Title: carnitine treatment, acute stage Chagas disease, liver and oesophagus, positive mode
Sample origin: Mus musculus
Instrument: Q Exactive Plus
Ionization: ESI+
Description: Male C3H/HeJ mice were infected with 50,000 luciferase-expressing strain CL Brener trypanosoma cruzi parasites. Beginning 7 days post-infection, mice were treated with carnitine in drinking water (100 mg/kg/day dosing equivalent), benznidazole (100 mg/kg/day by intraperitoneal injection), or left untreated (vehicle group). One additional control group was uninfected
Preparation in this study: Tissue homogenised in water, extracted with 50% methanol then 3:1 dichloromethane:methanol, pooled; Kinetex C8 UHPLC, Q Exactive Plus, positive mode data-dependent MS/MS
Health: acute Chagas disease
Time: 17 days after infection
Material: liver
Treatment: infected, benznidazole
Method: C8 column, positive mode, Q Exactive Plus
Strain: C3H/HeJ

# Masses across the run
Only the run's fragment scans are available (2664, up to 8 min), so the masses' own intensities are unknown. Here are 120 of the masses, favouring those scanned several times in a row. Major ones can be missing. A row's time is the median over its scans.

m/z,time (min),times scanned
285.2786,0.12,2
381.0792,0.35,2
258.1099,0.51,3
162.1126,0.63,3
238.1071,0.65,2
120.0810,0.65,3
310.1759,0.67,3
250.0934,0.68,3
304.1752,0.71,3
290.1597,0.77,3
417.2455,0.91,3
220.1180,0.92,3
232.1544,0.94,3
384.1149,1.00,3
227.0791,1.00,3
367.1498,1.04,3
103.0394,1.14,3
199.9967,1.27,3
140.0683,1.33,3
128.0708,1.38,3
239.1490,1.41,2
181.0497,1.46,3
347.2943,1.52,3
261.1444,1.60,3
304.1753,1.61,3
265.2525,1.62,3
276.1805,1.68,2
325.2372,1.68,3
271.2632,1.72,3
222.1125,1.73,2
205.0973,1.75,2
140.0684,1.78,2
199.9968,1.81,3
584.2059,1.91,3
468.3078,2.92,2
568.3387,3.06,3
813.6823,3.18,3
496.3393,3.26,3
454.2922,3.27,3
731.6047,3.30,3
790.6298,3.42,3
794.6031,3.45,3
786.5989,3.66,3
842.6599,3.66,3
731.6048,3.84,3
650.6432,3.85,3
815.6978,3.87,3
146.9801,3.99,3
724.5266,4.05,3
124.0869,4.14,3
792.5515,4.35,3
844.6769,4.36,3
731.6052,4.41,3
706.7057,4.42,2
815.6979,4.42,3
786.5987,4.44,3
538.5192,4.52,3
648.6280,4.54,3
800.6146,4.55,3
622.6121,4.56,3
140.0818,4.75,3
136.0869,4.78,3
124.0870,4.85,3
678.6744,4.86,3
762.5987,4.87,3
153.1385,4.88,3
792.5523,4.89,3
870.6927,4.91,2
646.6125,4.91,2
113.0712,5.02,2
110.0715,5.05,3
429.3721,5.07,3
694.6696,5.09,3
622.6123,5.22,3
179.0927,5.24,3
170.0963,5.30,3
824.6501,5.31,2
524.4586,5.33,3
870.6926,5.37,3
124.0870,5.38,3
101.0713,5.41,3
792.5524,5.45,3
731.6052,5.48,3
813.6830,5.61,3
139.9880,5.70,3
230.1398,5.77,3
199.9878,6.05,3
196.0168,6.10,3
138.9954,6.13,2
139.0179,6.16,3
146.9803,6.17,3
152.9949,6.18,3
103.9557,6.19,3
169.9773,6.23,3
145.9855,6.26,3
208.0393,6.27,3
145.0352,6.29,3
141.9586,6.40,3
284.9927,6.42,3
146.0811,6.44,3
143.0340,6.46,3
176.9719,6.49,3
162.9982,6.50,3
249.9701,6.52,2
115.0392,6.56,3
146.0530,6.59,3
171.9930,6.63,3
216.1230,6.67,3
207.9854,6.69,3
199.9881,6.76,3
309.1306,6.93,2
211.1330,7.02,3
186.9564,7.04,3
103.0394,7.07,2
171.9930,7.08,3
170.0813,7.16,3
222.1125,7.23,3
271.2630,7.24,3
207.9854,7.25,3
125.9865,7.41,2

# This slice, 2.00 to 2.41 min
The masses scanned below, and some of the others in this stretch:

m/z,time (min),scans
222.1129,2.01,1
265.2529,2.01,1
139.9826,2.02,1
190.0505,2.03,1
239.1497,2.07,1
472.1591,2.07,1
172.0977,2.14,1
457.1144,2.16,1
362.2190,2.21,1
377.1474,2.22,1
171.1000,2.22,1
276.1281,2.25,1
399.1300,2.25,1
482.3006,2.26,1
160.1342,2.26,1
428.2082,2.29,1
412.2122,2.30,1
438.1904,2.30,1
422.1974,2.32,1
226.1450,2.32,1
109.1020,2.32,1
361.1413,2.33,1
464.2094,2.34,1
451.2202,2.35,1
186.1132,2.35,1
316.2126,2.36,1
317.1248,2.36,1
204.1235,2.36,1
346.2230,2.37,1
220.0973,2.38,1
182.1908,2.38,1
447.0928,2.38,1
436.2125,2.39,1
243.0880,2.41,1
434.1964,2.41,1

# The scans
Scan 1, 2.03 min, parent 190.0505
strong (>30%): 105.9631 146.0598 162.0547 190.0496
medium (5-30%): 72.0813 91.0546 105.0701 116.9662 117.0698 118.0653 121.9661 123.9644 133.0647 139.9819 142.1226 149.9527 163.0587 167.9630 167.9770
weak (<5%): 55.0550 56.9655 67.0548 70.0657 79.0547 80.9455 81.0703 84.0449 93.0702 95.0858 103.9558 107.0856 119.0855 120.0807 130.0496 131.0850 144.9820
Ion C10H8NO3+, likely [M+H]+ of C10H7NO3; structure open. This scan alone may not settle the call.
Possible structures for C10H7NO3 [M+H]+ (probability):
Kynurenic acid, O=C(O)c1cc(=O)c2ccccc2[nH]1, p=0.32
8-hydroxy-2-quinolinecarboxylic acid, O=C(O)c1ccc2cccc(O)c2n1, p=0.07
not listed, p=0.61
Annotated peaks:
190.0496: C10H8NO3+ precursor
162.0547: C9H8NO2+ loss of CO
146.0598: C9H8NO+ loss of CO2
118.0653: C8H8N+ loss of C2O3
91.0546: C7H7+ loss of C3HNO3

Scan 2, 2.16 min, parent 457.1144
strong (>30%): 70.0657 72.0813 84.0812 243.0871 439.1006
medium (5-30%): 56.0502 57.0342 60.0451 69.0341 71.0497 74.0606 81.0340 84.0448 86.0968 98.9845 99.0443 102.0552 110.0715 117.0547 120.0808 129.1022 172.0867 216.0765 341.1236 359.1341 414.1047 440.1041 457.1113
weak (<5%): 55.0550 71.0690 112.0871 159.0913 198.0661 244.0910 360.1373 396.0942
Likely flavin mononucleotide, Cc1cc2nc3c(O)nc(=O)nc-3n(CC(O)C(O)C(O)COP(=O)(O)O)c2cc1C (C17H21N4O9P, [M+H]+). Class: Pteridines and derivatives.
Possible structures for C17H21N4O9P [M+H]+ (probability):
flavin mononucleotide, Cc1cc2nc3c(O)nc(=O)nc-3n(CC(O)C(O)C(O)COP(=O)(O)O)c2cc1C, p=0.87
Cc1cc2nc3c(=O)[nH]c(=O)nc-3n(CC(O)C(OP(=O)(O)O)C(O)CO)c2cc1C, p=0.04
not listed, p=0.09
Annotated peaks:
457.1113: C17H22N4O9P+ precursor
439.1006: C17H20N4O8P+ loss of H2O
359.1341: C17H19N4O5+ loss of H3PO4
216.0765: C11H10N3O2+
172.0867: C10H10N3+
159.0913: C10H11N2+
129.1022: C6H13N2O+
120.0808: C8H10N+
117.0547: C5H9O3+
110.0715: C5H8N3+
102.0552: C4H8NO2+
99.0443: C5H7O2+
98.9845: H4O4P+
86.0968: C5H12N+
84.0812: C5H10N+
84.0448: C4H6NO+
81.0340: C5H5O+
74.0606: C3H8NO+
72.0813: C4H10N+
71.0497: C4H7O+
70.0657: C4H8N+
69.0341: C4H5O+
60.0451: C2H6NO+
57.0342: C3H5O+
56.0502: C3H6N+
55.0550: C4H7+

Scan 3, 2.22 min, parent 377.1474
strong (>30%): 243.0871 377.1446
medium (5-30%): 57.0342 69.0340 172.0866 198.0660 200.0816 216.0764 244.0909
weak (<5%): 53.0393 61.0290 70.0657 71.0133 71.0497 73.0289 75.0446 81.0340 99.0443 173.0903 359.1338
C17H20N4O6, seen as [M+H]+; assigned to Riboflavin, Cc1cc2nc3c(=O)[nH]c(=O)nc-3n(CC(O)C(O)C(O)CO)c2cc1C. Class: Pteridines and derivatives.
Possible structures for C17H20N4O6 [M+H]+ (probability):
Riboflavin, Cc1cc2nc3c(=O)[nH]c(=O)nc-3n(CC(O)C(O)C(O)CO)c2cc1C, p=0.91
Cc1cc2nc3[nH]c(=O)n(CC(O)C(O)C(O)CO)c(=O)c3nc2cc1C, p=0.03
not listed, p=0.06
Annotated peaks:
377.1446: C17H21N4O6+ precursor
216.0764: C11H10N3O2+
200.0816: C11H10N3O+
198.0660: C11H8N3O+
172.0866: C10H10N3+
99.0443: C5H7O2+
81.0340: C5H5O+
75.0446: C3H7O2+
71.0497: C4H7O+
70.0657: C4H8N+
69.0340: C4H5O+
61.0290: C2H5O2+
57.0342: C3H5O+

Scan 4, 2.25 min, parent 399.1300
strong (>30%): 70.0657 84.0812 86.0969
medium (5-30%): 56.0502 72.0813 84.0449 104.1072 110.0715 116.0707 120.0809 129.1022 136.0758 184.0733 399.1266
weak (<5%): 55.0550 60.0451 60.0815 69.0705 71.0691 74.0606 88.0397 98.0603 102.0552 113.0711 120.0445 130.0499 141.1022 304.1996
Elutes with scan 3, and the two masses fit one molecule, C17H20N4O6, as [M+H]+ there and [M+Na]+ here. From this scan alone: Low-mass fragments fit 120.0809 C8H10N+, 116.0707 C5H10NO2+, 110.0715 C5H8N3+, 104.1072 C5H14NO+, 86.0969 C5H12N+, 84.0812 C5H10N+, 84.0449 C4H6NO+, 72.0813 C4H10N+, 70.0657 C4H8N+, 56.0502 C3H6N+. Possible markers: 120.0809 (phenylalanine immonium), 84.0812 (lysine or pipecolate immonium), 84.0449 (glutamate or glutamine fragment). Ranked ion formulas (unconfirmed): C19H19N4O6+ 0.18. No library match.

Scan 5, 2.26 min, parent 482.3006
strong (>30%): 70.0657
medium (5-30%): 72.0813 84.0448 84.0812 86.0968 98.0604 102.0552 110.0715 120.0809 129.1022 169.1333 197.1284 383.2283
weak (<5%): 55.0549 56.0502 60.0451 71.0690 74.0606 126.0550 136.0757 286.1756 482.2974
Low-mass fragments fit 120.0809 C8H10N+, 110.0715 C5H8N3+, 102.0552 C4H8NO2+, 98.0604 C5H8NO+, 86.0968 C5H12N+, 84.0812 C5H10N+, 84.0448 C4H6NO+, 72.0813 C4H10N+, 70.0657 C4H8N+. Possible markers: 86.0968 (leucine or isoleucine immonium), 84.0812 (lysine or pipecolate immonium), 70.0657 (proline immonium). Ranked ion formulas (unconfirmed): C28H40N3O4+ 0.39. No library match.

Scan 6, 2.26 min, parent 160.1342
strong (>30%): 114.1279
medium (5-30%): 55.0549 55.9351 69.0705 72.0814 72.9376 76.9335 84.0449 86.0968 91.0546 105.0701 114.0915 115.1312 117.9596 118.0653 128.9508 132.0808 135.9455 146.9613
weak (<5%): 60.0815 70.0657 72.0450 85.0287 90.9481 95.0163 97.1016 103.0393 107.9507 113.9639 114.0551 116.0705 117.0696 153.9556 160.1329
Neutral losses: C3H9NO2 to 69.0705. Low-mass fragments fit 114.1279 C7H16N+, 114.0915 C6H12NO+, 86.0968 C5H12N+, 72.0814 C4H10N+, 69.0705 C5H9+, 55.0549 C4H7+. No formula scored well. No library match.

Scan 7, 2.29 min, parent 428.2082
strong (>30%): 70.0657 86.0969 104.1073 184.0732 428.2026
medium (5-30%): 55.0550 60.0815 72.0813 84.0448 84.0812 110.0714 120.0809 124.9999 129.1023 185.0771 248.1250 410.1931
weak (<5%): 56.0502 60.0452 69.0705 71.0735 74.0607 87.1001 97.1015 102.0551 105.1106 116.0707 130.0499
Low-mass fragments fit 120.0809 C8H10N+, 110.0714 C5H8N3+, 104.1073 C5H14NO+, 86.0969 C5H12N+, 84.0812 C5H10N+, 84.0448 C4H6NO+, 72.0813 C4H10N+, 70.0657 C4H8N+, 60.0815 C3H10N+, 55.0550 C4H7+. Possible markers: 104.1073 (choline), 84.0812 (lysine or pipecolate immonium), 70.0657 (proline immonium). No formula scored well. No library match.

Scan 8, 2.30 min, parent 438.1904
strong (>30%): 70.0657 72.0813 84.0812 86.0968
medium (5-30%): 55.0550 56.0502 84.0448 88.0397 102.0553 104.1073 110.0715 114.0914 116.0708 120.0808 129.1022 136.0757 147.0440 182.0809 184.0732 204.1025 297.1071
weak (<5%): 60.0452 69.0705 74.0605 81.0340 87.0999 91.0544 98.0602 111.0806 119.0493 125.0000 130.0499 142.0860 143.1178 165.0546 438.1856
Low-mass fragments fit 120.0808 C8H10N+, 116.0708 C5H10NO2+, 114.0914 C6H12NO+, 110.0715 C5H8N3+, 104.1073 C5H14NO+, 102.0553 C4H8NO2+, 88.0397 C3H6NO2+, 86.0968 C5H12N+, 84.0812 C5H10N+, 84.0448 C4H6NO+, 72.0813 C4H10N+, 70.0657 C4H8N+, 56.0502 C3H6N+, 55.0550 C4H7+. Possible markers: 120.0808 (phenylalanine immonium), 110.0715 (histidine immonium), 84.0812 (lysine or pipecolate immonium). No formula scored well. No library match.

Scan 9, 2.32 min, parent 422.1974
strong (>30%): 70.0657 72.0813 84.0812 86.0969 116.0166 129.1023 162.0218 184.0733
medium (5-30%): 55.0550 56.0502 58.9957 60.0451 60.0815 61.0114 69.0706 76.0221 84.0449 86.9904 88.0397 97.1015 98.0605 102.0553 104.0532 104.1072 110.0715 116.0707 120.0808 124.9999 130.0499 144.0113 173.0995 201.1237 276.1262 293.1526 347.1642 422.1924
Low-mass fragments fit 130.0499 C5H8NO3+, 120.0808 C8H10N+, 116.0707 C5H10NO2+, 110.0715 C5H8N3+, 104.1072 C5H14NO+, 102.0553 C4H8NO2+, 98.0605 C5H8NO+, 97.1015 C7H13+, 88.0397 C3H6NO2+, 86.0969 C5H12N+, 84.0812 C5H10N+, 84.0449 C4H6NO+, 72.0813 C4H10N+, 70.0657 C4H8N+, 69.0706 C5H9+, 60.0815 C3H10N+, 60.0451 C2H6NO+, 56.0502 C3H6N+, 55.0550 C4H7+. Possible markers: 120.0808 (phenylalanine immonium), 110.0715 (histidine immonium), 104.1072 (choline). No formula scored well. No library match.

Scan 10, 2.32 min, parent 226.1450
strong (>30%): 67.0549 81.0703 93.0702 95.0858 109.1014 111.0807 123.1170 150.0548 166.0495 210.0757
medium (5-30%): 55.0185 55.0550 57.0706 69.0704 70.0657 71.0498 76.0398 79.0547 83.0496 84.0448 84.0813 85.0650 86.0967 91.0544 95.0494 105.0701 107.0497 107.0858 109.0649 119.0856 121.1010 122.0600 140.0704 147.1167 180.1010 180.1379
Low-mass fragments fit 147.1167 C11H15+, 123.1170 C9H15+, 121.1010 C9H13+, 119.0856 C9H11+, 111.0807 C7H11O+, 109.1014 C8H13+, 109.0649 C7H9O+, 107.0858 C8H11+, 107.0497 C7H7O+, 105.0701 C8H9+, 95.0858 C7H11+, 95.0494 C6H7O+, 93.0702 C7H9+, 91.0544 C7H7+, 86.0967 C5H12N+, 85.0650 C5H9O+, 84.0813 C5H10N+, 84.0448 C4H6NO+, 83.0496 C5H7O+, 81.0703 C6H9+, 79.0547 C6H7+, 76.0398 C2H6NO2+, 71.0498 C4H7O+, 70.0657 C4H8N+, 69.0704 C5H9+, 67.0549 C5H7+, 57.0706 C4H9+, 55.0550 C4H7+, 55.0185 C3H3O+. Possible markers: 91.0544 (benzyl or tropylium), 86.0967 (leucine or isoleucine immonium), 84.0813 (lysine or pipecolate immonium). No formula scored well. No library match.

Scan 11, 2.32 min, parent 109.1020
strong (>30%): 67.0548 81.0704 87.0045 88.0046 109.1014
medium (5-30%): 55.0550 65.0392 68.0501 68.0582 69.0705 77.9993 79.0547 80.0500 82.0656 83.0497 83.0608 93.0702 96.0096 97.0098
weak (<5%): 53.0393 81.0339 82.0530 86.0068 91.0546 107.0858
Neutral losses: C2H4 to 81.0704, C3H6 to 67.0548. Low-mass fragments fit 93.0702 C7H9+, 81.0704 C6H9+, 79.0547 C6H7+, 69.0705 C5H9+, 67.0548 C5H7+, 65.0392 C5H5+, 55.0550 C4H7+. No formula scored well. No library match.

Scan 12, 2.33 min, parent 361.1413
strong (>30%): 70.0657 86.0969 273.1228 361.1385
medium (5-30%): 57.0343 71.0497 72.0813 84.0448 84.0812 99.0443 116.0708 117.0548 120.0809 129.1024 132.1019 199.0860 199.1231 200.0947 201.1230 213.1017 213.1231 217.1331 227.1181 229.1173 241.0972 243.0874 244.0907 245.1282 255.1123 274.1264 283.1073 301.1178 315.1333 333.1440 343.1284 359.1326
Low-mass fragments fit 129.1024 C6H13N2O+, 120.0809 C8H10N+, 117.0548 C5H9O3+, 116.0708 C5H10NO2+, 99.0443 C5H7O2+, 86.0969 C5H12N+, 84.0812 C5H10N+, 84.0448 C4H6NO+, 72.0813 C4H10N+, 71.0497 C4H7O+, 70.0657 C4H8N+, 57.0343 C3H5O+. Possible markers: 120.0809 (phenylalanine immonium), 86.0969 (leucine or isoleucine immonium), 84.0812 (lysine or pipecolate immonium). Ranked ion formulas (unconfirmed): C16H18FN6O3+ 0.31. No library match.

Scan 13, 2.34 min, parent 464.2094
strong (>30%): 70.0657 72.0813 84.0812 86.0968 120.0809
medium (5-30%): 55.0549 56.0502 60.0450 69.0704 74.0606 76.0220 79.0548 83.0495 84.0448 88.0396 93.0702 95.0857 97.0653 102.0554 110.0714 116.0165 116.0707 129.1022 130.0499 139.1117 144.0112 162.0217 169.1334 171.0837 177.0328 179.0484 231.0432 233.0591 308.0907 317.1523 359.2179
Low-mass fragments fit 130.0499 C5H8NO3+, 120.0809 C8H10N+, 116.0707 C5H10NO2+, 110.0714 C5H8N3+, 102.0554 C4H8NO2+, 97.0653 C6H9O+, 95.0857 C7H11+, 93.0702 C7H9+, 88.0396 C3H6NO2+, 86.0968 C5H12N+, 84.0812 C5H10N+, 84.0448 C4H6NO+, 83.0495 C5H7O+, 79.0548 C6H7+, 74.0606 C3H8NO+, 72.0813 C4H10N+, 70.0657 C4H8N+, 69.0704 C5H9+, 60.0450 C2H6NO+, 56.0502 C3H6N+, 55.0549 C4H7+. Possible markers: 120.0809 (phenylalanine immonium), 110.0714 (histidine immonium), 84.0812 (lysine or pipecolate immonium). No formula scored well. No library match.

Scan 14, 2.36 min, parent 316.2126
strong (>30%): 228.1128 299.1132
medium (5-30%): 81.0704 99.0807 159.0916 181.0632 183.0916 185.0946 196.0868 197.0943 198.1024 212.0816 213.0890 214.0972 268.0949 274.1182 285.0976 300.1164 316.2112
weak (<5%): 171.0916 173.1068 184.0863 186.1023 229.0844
Ion formula probably C16H30NO5+. This scan alone may not settle the call. Much of the strong signal is not assigned to this ion.

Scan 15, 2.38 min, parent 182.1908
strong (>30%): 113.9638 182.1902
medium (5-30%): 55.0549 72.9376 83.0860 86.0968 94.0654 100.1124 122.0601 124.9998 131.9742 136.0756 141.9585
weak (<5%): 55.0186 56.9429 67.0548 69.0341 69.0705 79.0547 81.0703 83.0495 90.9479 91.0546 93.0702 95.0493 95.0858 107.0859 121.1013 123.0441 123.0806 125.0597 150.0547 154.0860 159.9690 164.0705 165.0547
Ion formula C12H24N+; adduct and structure open.

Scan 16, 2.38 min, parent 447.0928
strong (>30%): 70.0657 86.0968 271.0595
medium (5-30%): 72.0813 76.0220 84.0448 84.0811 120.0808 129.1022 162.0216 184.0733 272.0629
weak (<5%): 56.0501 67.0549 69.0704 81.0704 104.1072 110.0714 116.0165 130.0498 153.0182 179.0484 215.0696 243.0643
Low-mass fragments fit 120.0808 C8H10N+, 86.0968 C5H12N+, 84.0811 C5H10N+, 84.0448 C4H6NO+, 72.0813 C4H10N+, 70.0657 C4H8N+. Possible markers: 70.0657 (proline immonium). Ranked ion formulas (unconfirmed): C12H24N4O10PS+ 0.15. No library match.

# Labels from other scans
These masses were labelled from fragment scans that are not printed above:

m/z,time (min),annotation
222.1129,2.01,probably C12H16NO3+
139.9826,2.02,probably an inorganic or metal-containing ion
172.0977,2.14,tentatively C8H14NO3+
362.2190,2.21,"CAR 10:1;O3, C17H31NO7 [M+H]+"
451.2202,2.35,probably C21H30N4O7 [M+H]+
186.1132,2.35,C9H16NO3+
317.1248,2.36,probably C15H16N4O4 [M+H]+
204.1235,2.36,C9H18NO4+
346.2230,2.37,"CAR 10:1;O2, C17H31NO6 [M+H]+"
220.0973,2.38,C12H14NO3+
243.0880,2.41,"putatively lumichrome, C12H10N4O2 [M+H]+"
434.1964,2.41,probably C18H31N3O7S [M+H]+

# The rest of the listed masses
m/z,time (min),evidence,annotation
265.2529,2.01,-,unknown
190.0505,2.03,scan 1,probably C10H7NO3 [M+H]+
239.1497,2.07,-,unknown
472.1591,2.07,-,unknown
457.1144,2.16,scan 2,"likely flavin mononucleotide, C17H21N4O9P [M+H]+"
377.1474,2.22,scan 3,"Riboflavin, C17H20N4O6 [M+H]+"
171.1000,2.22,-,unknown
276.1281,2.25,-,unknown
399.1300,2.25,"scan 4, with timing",probably [M+Na]+ of the molecule that gives 377.1474 (Riboflavin)
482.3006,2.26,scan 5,unknown
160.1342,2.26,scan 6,unknown
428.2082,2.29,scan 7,unknown
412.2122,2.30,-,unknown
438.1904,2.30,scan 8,unknown
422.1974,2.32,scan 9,unknown
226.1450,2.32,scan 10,unknown
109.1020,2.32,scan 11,unknown
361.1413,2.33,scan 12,unknown
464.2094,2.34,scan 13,unknown
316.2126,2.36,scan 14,tentatively C16H30NO5+ (the spectrum may be mixed)
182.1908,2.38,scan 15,probably C12H24N+
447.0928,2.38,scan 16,unknown
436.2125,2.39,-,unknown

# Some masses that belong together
- At 2.22 min, 2 masses probably come from one molecule, Riboflavin (C17H20N4O6): 377.1474 [M+H]+ and 399.1300 [M+Na]+.